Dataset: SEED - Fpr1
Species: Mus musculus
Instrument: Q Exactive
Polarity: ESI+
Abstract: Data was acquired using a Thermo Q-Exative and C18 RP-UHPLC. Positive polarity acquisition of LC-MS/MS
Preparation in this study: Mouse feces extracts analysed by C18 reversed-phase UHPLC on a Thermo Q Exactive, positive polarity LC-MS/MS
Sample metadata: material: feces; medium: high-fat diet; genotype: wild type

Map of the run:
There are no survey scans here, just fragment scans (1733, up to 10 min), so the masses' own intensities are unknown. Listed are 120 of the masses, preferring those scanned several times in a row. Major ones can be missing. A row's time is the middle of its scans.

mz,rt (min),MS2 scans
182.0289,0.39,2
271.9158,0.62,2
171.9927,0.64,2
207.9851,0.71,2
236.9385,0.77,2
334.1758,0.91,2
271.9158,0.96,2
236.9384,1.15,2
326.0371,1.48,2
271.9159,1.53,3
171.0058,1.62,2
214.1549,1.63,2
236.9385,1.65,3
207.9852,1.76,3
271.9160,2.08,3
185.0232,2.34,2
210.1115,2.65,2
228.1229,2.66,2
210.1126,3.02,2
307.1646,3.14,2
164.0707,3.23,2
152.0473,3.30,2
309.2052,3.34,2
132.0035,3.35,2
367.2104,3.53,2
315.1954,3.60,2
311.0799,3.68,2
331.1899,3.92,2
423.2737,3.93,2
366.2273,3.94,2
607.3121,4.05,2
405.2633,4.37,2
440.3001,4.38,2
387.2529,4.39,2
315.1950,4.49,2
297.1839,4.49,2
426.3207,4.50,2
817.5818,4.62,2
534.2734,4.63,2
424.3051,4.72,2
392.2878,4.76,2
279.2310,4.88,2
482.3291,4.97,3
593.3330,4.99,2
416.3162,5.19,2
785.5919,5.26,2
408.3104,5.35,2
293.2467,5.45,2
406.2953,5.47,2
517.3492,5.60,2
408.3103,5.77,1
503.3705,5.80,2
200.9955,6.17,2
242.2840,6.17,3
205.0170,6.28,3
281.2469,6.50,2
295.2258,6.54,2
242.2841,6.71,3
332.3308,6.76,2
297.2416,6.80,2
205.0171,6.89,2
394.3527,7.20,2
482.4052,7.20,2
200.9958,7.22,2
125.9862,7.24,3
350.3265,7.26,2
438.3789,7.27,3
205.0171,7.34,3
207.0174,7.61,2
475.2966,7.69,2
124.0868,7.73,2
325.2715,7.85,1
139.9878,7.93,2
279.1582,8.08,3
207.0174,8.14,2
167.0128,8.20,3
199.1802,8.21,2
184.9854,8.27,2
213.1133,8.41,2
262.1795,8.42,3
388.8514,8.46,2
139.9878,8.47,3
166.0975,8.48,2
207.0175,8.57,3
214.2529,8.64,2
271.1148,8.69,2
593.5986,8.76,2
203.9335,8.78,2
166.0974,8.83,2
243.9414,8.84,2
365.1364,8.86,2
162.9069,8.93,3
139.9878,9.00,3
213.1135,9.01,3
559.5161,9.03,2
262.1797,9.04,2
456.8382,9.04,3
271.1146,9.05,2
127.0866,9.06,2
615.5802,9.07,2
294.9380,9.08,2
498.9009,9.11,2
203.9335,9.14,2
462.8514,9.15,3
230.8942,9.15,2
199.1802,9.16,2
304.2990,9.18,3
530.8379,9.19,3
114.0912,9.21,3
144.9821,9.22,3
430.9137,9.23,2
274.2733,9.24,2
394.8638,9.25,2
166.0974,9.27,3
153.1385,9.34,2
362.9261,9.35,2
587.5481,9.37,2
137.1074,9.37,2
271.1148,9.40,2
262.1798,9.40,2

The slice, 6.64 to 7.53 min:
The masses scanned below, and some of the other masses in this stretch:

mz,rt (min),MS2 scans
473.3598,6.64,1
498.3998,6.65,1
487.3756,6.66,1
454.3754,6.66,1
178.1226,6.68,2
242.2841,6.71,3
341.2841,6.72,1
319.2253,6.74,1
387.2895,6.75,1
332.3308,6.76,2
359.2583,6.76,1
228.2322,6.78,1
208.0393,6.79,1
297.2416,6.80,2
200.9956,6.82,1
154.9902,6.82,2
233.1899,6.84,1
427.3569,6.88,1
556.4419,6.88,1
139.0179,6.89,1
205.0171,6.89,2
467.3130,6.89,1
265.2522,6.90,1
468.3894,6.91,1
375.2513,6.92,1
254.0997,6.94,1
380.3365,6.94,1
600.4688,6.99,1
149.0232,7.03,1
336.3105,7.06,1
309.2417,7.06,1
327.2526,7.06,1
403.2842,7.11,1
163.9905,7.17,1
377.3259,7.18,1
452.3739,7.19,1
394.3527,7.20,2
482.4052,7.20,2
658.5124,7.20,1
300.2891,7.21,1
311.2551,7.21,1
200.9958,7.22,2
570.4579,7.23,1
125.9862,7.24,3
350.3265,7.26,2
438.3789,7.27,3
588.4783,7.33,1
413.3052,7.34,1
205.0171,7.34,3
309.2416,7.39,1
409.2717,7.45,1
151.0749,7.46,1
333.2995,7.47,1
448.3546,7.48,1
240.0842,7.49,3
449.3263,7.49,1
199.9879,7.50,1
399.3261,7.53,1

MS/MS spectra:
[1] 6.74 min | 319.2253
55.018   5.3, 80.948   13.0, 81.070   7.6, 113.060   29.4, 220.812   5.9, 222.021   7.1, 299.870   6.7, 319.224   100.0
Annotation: Ion formula probably C18H32NaO3+. A better scan would help confirm this.
Fragment ions:
  m/z 55.018 C3H3O+
  m/z 81.070 C6H9+
  m/z 113.060 C6H9O2+
  m/z 319.224 C18H32NaO3+ (precursor)

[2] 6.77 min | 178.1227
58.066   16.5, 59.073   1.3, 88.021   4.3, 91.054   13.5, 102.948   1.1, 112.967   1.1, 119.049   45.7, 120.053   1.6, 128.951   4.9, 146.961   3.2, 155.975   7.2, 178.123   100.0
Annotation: Ion formula C11H16NO+; adduct and structure open. A better scan would help confirm this.
Possible structures for C11H16NO [M]+ (probability):
  (2-formylphenyl)methyl-trimethylazanium, C[N+](C)(C)Cc1ccccc1C=O 25%
  trimethyl(phenacyl)azanium, C[N+](C)(C)CC(=O)c1ccccc1 15%
  (3-formylphenyl)methyl-trimethylazanium, C[N+](C)(C)Cc1cccc(C=O)c1 9%
  (4-formylphenyl)methyl-trimethylazanium, C[N+](C)(C)Cc1ccc(C=O)cc1 6%
  something else 45%
Fragment ions:
  m/z 58.066 C3H8N+
  m/z 91.054 C7H7+ (C4H9NO lost)
  m/z 119.049 C8H7O+ (C3H9N lost)
  m/z 178.123 C11H16NO+ (precursor)

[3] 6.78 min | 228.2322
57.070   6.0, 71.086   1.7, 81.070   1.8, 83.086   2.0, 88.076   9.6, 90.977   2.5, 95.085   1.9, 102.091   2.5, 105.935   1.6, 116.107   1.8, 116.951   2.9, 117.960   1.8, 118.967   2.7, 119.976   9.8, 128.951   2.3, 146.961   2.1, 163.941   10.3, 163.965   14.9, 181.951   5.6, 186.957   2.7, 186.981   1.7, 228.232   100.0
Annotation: Ion formula C14H30NO+; adduct and structure open.

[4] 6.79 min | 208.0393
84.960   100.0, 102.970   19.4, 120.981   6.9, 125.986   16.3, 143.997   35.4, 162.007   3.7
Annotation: Reads as calcium adduct ion (CaC7H10N3O2+).

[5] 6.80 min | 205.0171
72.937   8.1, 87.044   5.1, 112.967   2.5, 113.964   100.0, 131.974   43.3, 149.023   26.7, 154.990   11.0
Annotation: Likely inorganic or metal-containing ion.

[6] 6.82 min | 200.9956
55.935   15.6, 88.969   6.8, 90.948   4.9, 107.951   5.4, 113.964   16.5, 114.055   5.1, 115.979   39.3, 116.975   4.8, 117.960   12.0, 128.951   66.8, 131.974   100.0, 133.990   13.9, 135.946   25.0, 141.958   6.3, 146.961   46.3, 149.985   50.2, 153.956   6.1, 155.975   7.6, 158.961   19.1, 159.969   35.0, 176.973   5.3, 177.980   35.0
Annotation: Likely inorganic or metal-containing ion.

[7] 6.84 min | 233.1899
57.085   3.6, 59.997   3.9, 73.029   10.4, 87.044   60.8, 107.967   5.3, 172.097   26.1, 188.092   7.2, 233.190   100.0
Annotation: Ion formula C16H25O+; adduct and structure open. A better scan would help confirm this.

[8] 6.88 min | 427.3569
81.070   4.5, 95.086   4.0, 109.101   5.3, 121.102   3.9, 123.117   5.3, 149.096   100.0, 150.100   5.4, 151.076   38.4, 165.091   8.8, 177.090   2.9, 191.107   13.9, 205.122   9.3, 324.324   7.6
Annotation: C29H47O2+; most likely C29H46O2 as [M+H]+. No structure assigned. Likely class: Prenol lipids.
Possible structures for C29H46O2 [M+H]+ (probability):
  CC(C)=CCCC(C)=CCCC(C)CCCC1(C)CCc2c(C)c(O)c(C)c(C)c2O1 43%
  CC(C)=CCCC(C)=CCCC(C)=CCCC(C)CCc1c(C)c(O)c(C)c(C)c1O 11%
  something else 46%
Fragment ions:
  m/z 81.070 C6H9+
  m/z 109.101 C8H13+
  m/z 123.117 C9H15+
  m/z 149.096 C10H13O+
  m/z 151.076 C9H11O2+
  m/z 165.091 C10H13O2+
  m/z 191.107 C12H15O2+
  m/z 205.122 C13H17O2+

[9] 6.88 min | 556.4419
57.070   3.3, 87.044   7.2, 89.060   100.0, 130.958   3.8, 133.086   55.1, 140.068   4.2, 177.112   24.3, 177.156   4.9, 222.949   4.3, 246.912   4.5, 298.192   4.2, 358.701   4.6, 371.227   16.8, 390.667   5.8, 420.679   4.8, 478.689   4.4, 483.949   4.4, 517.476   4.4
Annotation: Likely Octaethylene glycol monododecyl ether, CCCCCCCCCCCCOCCOCCOCCOCCOCCOCCOCCOCCO or a close isomer (C28H58O9, [M+NH4]+). Likely class: Organooxygen compounds.
Fragment ions:
  m/z 87.044 C4H7O2+
  m/z 89.060 C4H9O2+
  m/z 133.086 C6H13O3+
  m/z 177.112 C8H17O4+
  m/z 371.227 C16H35O9+

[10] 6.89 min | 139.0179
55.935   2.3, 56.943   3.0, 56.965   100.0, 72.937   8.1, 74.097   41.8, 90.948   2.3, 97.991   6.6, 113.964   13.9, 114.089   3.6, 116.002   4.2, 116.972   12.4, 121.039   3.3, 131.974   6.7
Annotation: Likely inorganic or metal-containing ion.

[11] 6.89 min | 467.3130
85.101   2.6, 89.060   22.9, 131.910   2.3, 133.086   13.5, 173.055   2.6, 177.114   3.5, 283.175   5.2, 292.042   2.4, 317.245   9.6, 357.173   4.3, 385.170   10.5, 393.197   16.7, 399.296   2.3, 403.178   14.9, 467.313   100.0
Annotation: Ion formula C28H44NaO4+; adduct and structure open. This ion alone may not settle the call.

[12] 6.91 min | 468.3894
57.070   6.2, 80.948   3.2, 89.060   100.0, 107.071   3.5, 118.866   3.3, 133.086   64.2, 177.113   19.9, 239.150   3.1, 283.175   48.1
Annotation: C24H54NO7+; most likely C24H50O7 as [M+NH4]+. No structure assigned. Likely class: Organooxygen compounds.
Possible structures for C24H50O7 [M+NH4]+ (probability):
  Hexaethylene glycol monododecyl ether, CCCCCCCCCCCCOCCOCCOCCOCCOCCOCCO 15%
  CCCCCCCCCCC(C)OCCOCCOCCOCCOCCOCCO (in silico) 5%
  CCCCCCCC(CCCC)OCCOCCOCCOCCOCCOCCO 4%
  something else 76%
Fragment ions:
  m/z 57.070 C4H9+
  m/z 283.175 C12H27O7+

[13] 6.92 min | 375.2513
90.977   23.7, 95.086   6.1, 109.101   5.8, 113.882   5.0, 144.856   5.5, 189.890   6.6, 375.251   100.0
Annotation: Ion formula probably C23H35O4+. Possibly formed in the source.

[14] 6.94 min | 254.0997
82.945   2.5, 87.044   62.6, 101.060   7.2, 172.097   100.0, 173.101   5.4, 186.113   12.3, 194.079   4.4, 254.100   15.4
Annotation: Tentatively 2-[acetyl(2-acetyloxyethyl)amino]ethyl acetate, CC(=O)OCCN(CCOC(C)=O)C(C)=O (C10H17NO5, [M+Na]+). Likely class: Carboxylic acids and derivatives.
Possible structures for C10H17NO5 [M+Na]+ (probability):
  2-[acetyl(2-acetyloxyethyl)amino]ethyl acetate, CC(=O)OCCN(CCOC(C)=O)C(C)=O 65%
  something else 35%
Fragment ions:
  m/z 87.044 C4H7O2+
  m/z 101.060 C5H9O2+
  m/z 172.097 C8H14NO3+ (C2H3NaO2 lost)
  m/z 186.113 C9H16NO3+ (CHNaO2 lost)
  m/z 194.079 C8H13NNaO3+ (C2H4O2 lost)
  m/z 254.100 C10H17NNaO5+ (precursor)

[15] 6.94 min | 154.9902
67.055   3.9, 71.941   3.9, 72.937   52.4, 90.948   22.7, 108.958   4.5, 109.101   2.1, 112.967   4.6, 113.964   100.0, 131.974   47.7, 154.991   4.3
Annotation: Likely inorganic or metal-containing ion.

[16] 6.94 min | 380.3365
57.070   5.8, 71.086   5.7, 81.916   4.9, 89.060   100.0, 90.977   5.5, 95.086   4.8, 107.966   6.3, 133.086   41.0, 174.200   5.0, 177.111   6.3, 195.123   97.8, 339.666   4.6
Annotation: Tentatively 3,6,9,12-Tetraoxatetracosan-1-ol, CCCCCCCCCCCCOCCOCCOCCOCCO or a related isomer (C20H42O5, [M+NH4]+). Likely class: Organooxygen compounds.
Fragment ions:
  m/z 57.070 C4H9+
  m/z 71.086 C5H11+
  m/z 95.086 C7H11+
  m/z 195.123 C8H19O5+

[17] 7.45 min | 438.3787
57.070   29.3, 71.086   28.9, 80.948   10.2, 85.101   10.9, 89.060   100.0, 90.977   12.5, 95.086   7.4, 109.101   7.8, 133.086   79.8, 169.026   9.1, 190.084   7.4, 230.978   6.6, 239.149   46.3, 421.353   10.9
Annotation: C23H52NO6+; most likely C23H48O6 as [M+NH4]+. No structure assigned. Likely class: Organooxygen compounds.
Possible structures for C23H48O6 [M+NH4]+ (probability):
  2-[2-[2-[2-(2-tridecoxyethoxy)ethoxy]ethoxy]ethoxy]ethanol, CCCCCCCCCCCCCOCCOCCOCCOCCOCCO 13%
  CCCCCCCCCCCC(C)OCCOCCOCCOCCOCCO (in silico) 8%
  CCCCCCCC(CCCCC)OCCOCCOCCOCCOCCO 3%
  something else 76%
Fragment ions:
  m/z 57.070 C4H9+
  m/z 71.086 C5H11+
  m/z 85.101 C6H13+
  m/z 95.086 C7H11+
  m/z 109.101 C8H13+
  m/z 239.149 C10H23O6+
  m/z 421.353 C23H49O6+ (NH3 lost)

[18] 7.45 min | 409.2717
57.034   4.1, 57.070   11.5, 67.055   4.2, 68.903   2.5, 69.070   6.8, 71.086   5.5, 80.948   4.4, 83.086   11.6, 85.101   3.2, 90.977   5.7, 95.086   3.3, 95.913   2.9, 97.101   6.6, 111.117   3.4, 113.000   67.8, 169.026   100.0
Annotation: C20H42O6P+; most likely C20H41O6P as [M+H]+. No structure assigned.
Possible structures for C20H41O6P [M+H]+ (probability):
  CCCCCCCCCCCCCCCC1OCC(COP(=O)(O)OC)O1 (in silico) 19%
  something else 81%
Fragment ions:
  m/z 57.034 C3H5O+
  m/z 57.070 C4H9+
  m/z 67.055 C5H7+
  m/z 69.070 C5H9+
  m/z 71.086 C5H11+
  m/z 83.086 C6H11+
  m/z 97.101 C7H13+
  m/z 113.000 CH6O4P+
  m/z 169.026 C4H10O5P+

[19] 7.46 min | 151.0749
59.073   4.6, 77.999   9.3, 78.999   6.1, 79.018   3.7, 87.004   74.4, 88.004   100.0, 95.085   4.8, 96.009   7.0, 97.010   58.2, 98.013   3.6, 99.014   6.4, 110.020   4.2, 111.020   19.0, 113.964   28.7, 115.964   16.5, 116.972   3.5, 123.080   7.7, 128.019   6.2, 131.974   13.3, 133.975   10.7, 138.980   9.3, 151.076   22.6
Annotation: Ion formula probably C9H11O2+. This spectrum alone may not be enough to confirm it. Much of the strong signal is not assigned to this ion.

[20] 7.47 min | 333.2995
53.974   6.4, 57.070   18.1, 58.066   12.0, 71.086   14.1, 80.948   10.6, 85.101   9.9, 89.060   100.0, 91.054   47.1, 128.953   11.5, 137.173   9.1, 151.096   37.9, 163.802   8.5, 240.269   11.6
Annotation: Tentatively 2-[2-(2-tridecoxyethoxy)ethoxy]ethanol, CCCCCCCCCCCCCOCCOCCOCCO or a related isomer (C19H40O4, [M+H]+). Likely class: Organooxygen compounds.
Fragment ions:
  m/z 57.070 C4H9+
  m/z 71.086 C5H11+
  m/z 85.101 C6H13+
  m/z 91.054 C7H7+
  m/z 151.096 C6H15O4+

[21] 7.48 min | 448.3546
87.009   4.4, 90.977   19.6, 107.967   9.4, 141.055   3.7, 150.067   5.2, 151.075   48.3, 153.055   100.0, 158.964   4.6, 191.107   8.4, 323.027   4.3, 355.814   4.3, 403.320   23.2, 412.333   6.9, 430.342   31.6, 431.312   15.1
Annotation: By mass alone: 153.055 C8H9O3+. Formula candidates: C24H51NO4P+ 0.59. If right, neutral C24H50NO4P, [M+H]+. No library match.

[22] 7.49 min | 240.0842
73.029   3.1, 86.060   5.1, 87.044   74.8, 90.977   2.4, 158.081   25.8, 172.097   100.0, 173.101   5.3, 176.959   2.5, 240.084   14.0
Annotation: Ion formula probably C9H15NNaO5+. This ion alone may not settle the call.
Fragment ions:
  m/z 86.060 C4H8NO+
  m/z 87.044 C4H7O2+
  m/z 158.081 C7H12NO3+ (C2H3NaO2 lost)
  m/z 172.097 C8H14NO3+ (CHNaO2 lost)
  m/z 240.084 C9H15NNaO5+ (precursor)

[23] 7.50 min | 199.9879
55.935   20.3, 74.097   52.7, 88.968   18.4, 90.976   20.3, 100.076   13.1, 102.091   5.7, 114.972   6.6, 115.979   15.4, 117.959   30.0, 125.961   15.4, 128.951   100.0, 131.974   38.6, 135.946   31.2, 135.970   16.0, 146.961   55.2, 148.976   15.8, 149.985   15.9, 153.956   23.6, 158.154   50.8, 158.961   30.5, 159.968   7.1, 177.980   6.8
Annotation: Likely inorganic or metal-containing ion.

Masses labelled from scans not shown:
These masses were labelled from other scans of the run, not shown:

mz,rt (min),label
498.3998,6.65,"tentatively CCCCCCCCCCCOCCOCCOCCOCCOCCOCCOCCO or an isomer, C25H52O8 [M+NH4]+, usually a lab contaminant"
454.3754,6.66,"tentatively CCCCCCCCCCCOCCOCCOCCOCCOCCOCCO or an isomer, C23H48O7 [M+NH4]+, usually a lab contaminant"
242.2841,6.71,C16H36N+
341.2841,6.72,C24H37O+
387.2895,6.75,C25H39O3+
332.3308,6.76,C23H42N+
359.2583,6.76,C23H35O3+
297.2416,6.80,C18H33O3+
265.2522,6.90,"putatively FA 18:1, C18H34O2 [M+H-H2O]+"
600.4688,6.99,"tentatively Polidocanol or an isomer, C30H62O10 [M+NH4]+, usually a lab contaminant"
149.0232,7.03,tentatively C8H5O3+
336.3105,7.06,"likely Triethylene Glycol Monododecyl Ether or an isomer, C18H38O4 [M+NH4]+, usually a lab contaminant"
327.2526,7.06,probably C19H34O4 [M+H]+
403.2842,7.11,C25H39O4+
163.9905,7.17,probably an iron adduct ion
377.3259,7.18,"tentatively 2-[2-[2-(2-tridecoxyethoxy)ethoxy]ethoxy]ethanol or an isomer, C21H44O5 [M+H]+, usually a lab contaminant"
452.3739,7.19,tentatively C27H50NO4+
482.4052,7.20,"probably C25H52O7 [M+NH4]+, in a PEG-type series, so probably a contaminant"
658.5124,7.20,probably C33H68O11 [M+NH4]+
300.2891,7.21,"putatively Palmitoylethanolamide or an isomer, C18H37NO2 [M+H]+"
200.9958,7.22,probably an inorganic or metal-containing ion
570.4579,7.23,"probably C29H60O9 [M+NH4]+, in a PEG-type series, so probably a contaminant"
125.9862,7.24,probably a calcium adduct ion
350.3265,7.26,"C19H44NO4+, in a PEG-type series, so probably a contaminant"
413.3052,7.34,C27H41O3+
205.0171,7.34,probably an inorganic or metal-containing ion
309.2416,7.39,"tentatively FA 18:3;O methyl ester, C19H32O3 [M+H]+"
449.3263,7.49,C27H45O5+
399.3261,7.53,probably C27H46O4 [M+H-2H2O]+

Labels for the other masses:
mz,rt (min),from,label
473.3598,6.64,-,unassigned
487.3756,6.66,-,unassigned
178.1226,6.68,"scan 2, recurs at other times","probably C11H16NO+ (perhaps background, or a peak's tail)"
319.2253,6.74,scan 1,tentatively C18H32NaO3+
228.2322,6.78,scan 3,probably C14H30NO+
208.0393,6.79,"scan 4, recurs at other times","probably a calcium adduct ion (perhaps background, or a peak's tail)"
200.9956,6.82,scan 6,probably an inorganic or metal-containing ion
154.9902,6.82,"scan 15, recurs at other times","probably an inorganic or metal-containing ion (perhaps background, or a peak's tail)"
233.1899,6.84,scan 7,probably C16H25O+
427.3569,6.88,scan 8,probably C29H46O2 [M+H]+
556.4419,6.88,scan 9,"likely Octaethylene glycol monododecyl ether or an isomer, C28H58O9 [M+NH4]+, usually a lab contaminant"
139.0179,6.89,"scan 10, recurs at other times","probably an inorganic or metal-containing ion (perhaps background, or a peak's tail)"
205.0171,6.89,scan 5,probably an inorganic or metal-containing ion
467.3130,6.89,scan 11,probably C28H44NaO4+
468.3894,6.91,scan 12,"probably C24H50O7 [M+NH4]+, in a PEG-type series, so probably a contaminant"
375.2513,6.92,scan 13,tentatively C23H35O4+
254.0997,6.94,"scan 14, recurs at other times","tentatively 2-[acetyl(2-acetyloxyethyl)amino]ethyl acetate, C10H17NO5 [M+Na]+, usually a lab contaminant (perhaps background, or a peak's tail)"
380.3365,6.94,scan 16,"tentatively 3,6,9,12-Tetraoxatetracosan-1-ol or an isomer, C20H42O5 [M+NH4]+, usually a lab contaminant"
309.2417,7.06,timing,probably [M+H-H2O]+ of the molecule that gives 327.2526 (C19H34O4)
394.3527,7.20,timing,"probably [M+NH4]+ of the molecule that gives 377.3259 (C21H44O5), usually a lab contaminant"
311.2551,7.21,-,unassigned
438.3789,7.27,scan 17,"probably C23H48O6 [M+NH4]+, in a PEG-type series, so probably a contaminant"
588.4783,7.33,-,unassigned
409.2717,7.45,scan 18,probably C20H41O6P [M+H]+
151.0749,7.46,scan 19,tentatively C9H11O2+ (the spectrum may be mixed)
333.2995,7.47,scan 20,"tentatively 2-[2-(2-tridecoxyethoxy)ethoxy]ethanol or an isomer, C19H40O4 [M+H]+, usually a lab contaminant"
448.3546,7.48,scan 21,unassigned
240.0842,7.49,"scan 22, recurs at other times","tentatively C9H15NNaO5+ (perhaps background, or a peak's tail)"
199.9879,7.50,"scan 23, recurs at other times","probably an inorganic or metal-containing ion (perhaps background, or a peak's tail)"

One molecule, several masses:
- At 7.06 min, 2 masses probably come from one molecule, C19H34O4: 327.2526 [M+H]+ and 309.2417 [M+H-H2O]+.
- At 7.18 min, 2 masses probably come from one molecule, tentatively 2-[2-[2-(2-tridecoxyethoxy)ethoxy]ethoxy]ethanol or an isomer (C21H44O5), usually a lab contaminant: 377.3259 [M+H]+ and 394.3527 [M+NH4]+.